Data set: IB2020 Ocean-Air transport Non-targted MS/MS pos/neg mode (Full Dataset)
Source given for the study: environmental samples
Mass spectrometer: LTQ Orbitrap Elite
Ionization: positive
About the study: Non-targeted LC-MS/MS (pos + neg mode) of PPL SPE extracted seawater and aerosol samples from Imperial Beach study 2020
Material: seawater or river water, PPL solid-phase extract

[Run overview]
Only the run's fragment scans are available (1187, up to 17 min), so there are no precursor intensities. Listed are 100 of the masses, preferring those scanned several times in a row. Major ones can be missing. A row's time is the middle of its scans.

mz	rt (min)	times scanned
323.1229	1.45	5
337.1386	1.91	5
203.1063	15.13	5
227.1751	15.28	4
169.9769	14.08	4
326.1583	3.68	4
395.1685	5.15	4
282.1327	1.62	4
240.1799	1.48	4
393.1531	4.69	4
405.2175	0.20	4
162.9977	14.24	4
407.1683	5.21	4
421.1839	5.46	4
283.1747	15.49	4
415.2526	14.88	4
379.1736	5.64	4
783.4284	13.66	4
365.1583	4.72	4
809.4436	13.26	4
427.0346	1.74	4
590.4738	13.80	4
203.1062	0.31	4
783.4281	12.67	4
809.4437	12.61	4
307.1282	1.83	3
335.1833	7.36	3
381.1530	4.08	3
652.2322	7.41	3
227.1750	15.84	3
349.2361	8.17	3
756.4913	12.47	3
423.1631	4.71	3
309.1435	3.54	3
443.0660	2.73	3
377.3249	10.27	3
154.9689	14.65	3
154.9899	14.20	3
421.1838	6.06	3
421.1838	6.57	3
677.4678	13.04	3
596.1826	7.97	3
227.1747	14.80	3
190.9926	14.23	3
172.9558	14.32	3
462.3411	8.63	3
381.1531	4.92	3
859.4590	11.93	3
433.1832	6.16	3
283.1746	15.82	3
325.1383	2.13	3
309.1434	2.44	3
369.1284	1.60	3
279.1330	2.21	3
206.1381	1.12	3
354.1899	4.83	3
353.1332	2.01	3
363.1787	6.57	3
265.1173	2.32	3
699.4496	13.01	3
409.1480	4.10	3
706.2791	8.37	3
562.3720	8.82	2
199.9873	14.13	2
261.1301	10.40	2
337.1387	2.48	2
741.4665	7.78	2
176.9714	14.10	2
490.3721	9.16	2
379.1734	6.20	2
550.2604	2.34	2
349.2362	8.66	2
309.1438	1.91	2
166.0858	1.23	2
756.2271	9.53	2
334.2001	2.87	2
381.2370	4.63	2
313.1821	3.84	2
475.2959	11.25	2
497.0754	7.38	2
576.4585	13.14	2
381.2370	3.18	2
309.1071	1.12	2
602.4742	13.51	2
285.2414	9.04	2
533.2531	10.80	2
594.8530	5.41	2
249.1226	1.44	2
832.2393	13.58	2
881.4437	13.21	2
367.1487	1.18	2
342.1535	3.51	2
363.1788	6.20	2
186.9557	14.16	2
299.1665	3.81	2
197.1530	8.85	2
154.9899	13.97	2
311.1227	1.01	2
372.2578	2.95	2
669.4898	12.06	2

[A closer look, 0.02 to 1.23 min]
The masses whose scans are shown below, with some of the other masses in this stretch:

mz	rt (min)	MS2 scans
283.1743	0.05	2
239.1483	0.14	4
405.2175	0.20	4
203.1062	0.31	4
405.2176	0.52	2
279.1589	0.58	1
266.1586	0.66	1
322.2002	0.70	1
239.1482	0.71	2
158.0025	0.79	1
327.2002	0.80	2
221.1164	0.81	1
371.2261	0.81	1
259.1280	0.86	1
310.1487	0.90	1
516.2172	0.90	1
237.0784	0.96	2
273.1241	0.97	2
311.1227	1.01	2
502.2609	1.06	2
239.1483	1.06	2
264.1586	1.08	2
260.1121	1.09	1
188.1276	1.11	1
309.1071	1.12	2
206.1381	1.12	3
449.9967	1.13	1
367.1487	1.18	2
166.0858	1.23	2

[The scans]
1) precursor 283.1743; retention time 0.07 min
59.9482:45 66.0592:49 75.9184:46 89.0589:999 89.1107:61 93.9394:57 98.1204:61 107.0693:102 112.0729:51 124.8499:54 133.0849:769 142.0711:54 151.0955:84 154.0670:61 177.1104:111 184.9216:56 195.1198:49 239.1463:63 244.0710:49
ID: Likely Hexaethylene glycol, OCCOCCOCCOCCOCCOCCO or a close isomer (C12H26O7, [M+H]+). Likely class: Organooxygen compounds.
Candidates for C12H26O7 [M+H]+, with the chance of each:
Hexaethylene glycol, OCCOCCOCCOCCOCCOCCO: 43%
other: 57%

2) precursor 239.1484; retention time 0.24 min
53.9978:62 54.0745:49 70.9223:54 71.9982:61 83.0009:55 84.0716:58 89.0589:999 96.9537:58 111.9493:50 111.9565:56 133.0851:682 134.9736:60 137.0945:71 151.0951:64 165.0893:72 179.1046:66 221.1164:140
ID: [M+H]+ of C10H22O6; best candidate, uncertain: pentaethylene glycol, OCCOCCOCCOCCOCCO.
Candidates for C10H22O6 [M+H]+, with the chance of each:
pentaethylene glycol, OCCOCCOCCOCCOCCO: 54%
other: 46%

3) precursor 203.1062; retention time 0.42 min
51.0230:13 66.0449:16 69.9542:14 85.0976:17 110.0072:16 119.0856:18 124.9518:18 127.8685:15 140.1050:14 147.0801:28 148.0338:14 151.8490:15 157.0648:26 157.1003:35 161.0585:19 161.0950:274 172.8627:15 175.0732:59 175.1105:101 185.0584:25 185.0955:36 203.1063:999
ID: Likely formula C13H14O2 ([M+H]+, ion C13H15O2+). A better scan would help confirm this.
Candidates for C13H14O2 [M+H]+, with the chance of each:
octadecanoyl-[ACP], C=C(C)C1Cc2cc(C(C)=O)ccc2O1: 24%
CC(C)=C1C2C=CC1C1C(O)=CC(=O)C21: 4%
CC(=O)c1ccc2c(c1)C=CC(C)(C)O2: 3%
other: 69%

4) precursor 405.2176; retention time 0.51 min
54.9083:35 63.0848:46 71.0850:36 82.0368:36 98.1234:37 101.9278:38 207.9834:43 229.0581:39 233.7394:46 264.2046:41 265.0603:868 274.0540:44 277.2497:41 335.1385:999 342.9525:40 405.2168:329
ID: Likely formula C23H33O4P ([M+H]+, ion C23H34O4P+). Likely class: Organic phosphoric acids and derivatives.
Candidates for C23H33O4P [M+H]+, with the chance of each:
CCC(C)(C)c1ccc(OP(=O)(OC)Oc2ccc(C(C)(C)CC)cc2)cc1 (in silico): 17%
other: 83%

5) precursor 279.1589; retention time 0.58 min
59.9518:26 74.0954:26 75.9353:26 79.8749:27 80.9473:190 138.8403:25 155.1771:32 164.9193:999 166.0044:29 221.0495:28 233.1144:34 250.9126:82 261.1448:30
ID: Composition C16H23O4+; not identified further. A better scan would help confirm this.

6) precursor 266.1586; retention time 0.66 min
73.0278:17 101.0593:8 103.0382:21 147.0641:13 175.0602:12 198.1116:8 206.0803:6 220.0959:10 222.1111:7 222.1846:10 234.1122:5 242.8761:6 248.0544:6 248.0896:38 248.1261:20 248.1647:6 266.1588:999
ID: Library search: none. Formula: undetermined. Small ions: 147.0641 C6H11O4+, 103.0382 C4H7O3+, 101.0593 C5H9O2+, 73.0278 C3H5O2+.

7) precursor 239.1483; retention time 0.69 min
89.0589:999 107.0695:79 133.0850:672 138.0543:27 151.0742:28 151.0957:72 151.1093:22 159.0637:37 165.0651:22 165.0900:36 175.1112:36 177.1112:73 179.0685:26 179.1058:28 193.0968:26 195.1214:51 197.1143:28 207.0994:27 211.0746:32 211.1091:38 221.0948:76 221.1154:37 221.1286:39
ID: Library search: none. Formula candidates: C10H23O6+ 0.76. If right, neutral C10H22O6, [M+H]+. Small ions: 151.0957 C6H15O4+, 133.0850 C6H13O3+, 107.0695 C4H11O3+, 89.0589 C4H9O2+.

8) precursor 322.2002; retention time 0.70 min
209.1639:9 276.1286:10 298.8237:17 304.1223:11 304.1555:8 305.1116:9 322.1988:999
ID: Best ion formula, uncertain: C18H28NO4+. This spectrum alone may not be enough to confirm it.

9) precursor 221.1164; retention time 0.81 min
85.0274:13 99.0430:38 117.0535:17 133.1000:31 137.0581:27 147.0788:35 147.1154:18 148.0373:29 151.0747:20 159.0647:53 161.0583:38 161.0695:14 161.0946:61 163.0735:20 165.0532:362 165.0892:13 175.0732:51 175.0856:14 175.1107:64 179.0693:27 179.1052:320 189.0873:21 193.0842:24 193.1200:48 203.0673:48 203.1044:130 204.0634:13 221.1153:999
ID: Likely formula C13H16O3 ([M+H]+, ion C13H17O3+).

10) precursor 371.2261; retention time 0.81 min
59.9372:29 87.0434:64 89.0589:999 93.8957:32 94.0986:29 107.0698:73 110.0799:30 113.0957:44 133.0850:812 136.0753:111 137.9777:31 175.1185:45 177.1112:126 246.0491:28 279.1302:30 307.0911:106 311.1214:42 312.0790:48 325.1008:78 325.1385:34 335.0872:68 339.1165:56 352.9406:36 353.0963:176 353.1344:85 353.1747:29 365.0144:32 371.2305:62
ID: [M+H]+ of C16H34O9; best candidate, uncertain: Octaethylene glycol, OCCOCCOCCOCCOCCOCCOCCOCCO. A better scan would help confirm this.
Candidates for C16H34O9 [M+H]+, with the chance of each:
Octaethylene glycol, OCCOCCOCCOCCOCCOCCOCCOCCO: 70%
other: 30%

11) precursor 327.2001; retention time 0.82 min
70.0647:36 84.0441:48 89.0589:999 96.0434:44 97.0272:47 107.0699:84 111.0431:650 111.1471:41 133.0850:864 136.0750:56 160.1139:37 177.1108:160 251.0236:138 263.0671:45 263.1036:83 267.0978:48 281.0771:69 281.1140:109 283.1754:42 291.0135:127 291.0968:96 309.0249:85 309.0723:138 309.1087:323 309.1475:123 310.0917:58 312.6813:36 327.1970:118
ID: [M+H]+ of C14H30O8, probably heptaethylene glycol, OCCOCCOCCOCCOCCOCCOCCO. Likely class: Organooxygen compounds.
Candidates for C14H30O8 [M+H]+, with the chance of each:
heptaethylene glycol, OCCOCCOCCOCCOCCOCCOCCO: 74%
other: 26%

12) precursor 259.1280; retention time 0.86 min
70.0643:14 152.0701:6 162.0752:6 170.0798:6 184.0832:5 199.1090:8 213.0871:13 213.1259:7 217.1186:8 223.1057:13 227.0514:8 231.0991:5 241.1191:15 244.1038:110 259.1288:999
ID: Likely formula C11H18N2O5 ([M+H]+, ion C11H19N2O5+). A better scan would help confirm this.
Candidates for C11H18N2O5 [M+H]+, with the chance of each:
aplysiapalythine C, CN=C1CC(O)(CO)CC(NCC(=O)O)=C1OC: 26%
COC1=C(NC=C(O)CO)CC(O)(CO)CC1=N (in silico): 6%
other: 68%

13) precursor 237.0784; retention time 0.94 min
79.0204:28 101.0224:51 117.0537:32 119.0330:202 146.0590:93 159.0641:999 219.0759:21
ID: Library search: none. Formula candidates: C9H17O5S+ 0.89. If right, neutral C9H16O5S, [M+H]+. Small ions: 159.0641 C7H11O4+, 119.0330 C4H7O4+, 101.0224 C4H5O3+.

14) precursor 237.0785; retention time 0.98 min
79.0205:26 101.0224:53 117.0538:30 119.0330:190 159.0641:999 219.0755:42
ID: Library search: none. Formula candidates: C9H17O5S+ 0.89. If right, neutral C9H16O5S, [M+H]+. Small ions: 159.0641 C7H11O4+, 119.0330 C4H7O4+, 101.0224 C4H5O3+.

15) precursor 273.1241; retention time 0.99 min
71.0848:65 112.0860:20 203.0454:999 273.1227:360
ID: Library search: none. Formula candidates: C13H22O4P+ 0.28. Small ions: 71.0848 C5H11+.

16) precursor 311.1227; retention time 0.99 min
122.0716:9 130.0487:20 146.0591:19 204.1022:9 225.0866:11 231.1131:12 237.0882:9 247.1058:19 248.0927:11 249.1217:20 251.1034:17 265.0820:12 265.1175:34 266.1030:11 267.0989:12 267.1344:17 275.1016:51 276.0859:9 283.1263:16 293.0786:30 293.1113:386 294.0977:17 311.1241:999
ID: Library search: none. Formula candidates: C14H19N2O6+ 0.95. If right, neutral C14H18N2O6, [M+H]+. Precursor loses H2O to 293.1113, 2 H2O to 275.1016. Small ions: 130.0487 C5H8NO3+.

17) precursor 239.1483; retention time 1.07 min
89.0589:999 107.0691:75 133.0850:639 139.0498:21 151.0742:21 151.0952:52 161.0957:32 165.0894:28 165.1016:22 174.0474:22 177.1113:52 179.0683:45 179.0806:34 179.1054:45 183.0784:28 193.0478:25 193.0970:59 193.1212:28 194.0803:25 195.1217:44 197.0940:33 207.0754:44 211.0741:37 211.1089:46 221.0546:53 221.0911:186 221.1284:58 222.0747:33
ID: Likely formula C10H22O6 ([M+H]+, ion C10H23O6+). A better scan would help confirm this.
Candidates for C10H22O6 [M+H]+, with the chance of each:
pentaethylene glycol, OCCOCCOCCOCCOCCO: 38%
other: 62%

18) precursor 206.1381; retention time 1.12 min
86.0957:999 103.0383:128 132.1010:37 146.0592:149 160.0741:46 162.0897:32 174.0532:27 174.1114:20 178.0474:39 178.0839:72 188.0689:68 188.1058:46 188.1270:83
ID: Best ion formula, uncertain: C9H20NO4+. A better scan would help confirm this.

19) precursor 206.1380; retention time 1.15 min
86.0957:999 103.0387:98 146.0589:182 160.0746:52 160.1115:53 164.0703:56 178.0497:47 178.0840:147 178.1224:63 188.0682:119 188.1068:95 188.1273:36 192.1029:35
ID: Likely formula C9H19NO4 ([M+H]+, ion C9H20NO4+).

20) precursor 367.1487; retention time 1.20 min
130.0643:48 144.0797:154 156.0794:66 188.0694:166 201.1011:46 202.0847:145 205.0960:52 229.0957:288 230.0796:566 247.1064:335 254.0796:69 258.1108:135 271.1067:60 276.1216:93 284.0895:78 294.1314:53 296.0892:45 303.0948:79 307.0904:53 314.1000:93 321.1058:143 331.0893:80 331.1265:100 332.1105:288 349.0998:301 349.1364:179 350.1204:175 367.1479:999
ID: [M+H]+ of C17H22N2O7; best candidate, uncertain: Tryptophan 2-C-mannoside, NC(Cc1c(C2OC(CO)C(O)C(O)C2O)[nH]c2ccccc12)C(=O)O.
Candidates for C17H22N2O7 [M+H]+, with the chance of each:
Tryptophan 2-C-mannoside, NC(Cc1c(C2OC(CO)C(O)C(O)C2O)[nH]c2ccccc12)C(=O)O: 60%
O=C(O)C1Cc2c([nH]c3ccccc23)C(C(O)C(O)C(O)C(O)CO)N1: 10%
1-beta-D-Glucopyranosyl-L-tryptophan, NC(Cc1cn(C2OC(CO)C(O)C(O)C2O)c2ccccc12)C(=O)O: 6%
other: 24%

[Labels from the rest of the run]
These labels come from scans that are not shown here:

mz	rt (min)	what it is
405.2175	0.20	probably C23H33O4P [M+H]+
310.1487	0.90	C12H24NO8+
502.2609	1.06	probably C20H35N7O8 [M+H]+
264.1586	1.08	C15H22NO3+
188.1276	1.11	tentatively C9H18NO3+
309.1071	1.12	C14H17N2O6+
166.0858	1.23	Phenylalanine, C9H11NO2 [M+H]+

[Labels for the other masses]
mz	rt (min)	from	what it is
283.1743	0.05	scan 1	likely Hexaethylene glycol or an isomer, C12H26O7 [M+H]+, usually a lab contaminant
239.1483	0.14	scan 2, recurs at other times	tentatively pentaethylene glycol, C10H22O6 [M+H]+, usually a lab contaminant (perhaps background, or a peak's tail)
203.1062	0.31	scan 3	probably C13H14O2 [M+H]+
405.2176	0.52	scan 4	probably C23H33O4P [M+H]+
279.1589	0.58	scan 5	probably C16H23O4+
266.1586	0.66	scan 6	unknown
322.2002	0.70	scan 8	tentatively C18H28NO4+
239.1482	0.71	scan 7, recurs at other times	unknown (perhaps background, or a peak's tail)
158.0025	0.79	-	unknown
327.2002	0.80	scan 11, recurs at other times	likely heptaethylene glycol, C14H30O8 [M+H]+, usually a lab contaminant (perhaps background, or a peak's tail)
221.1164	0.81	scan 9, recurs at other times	probably C13H16O3 [M+H]+ (perhaps background, or a peak's tail)
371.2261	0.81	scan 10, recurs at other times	tentatively Octaethylene glycol, C16H34O9 [M+H]+, usually a lab contaminant (perhaps background, or a peak's tail)
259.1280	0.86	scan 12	probably C11H18N2O5 [M+H]+
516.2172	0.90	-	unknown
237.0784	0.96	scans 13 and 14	unknown
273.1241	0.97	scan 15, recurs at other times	unknown (perhaps background, or a peak's tail)
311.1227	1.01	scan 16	unknown
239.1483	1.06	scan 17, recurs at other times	probably C10H22O6 [M+H]+ (perhaps background, or a peak's tail)
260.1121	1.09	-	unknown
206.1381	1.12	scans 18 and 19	probably C9H19NO4 [M+H]+
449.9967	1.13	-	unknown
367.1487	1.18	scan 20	tentatively Tryptophan 2-C-mannoside, C17H22N2O7 [M+H]+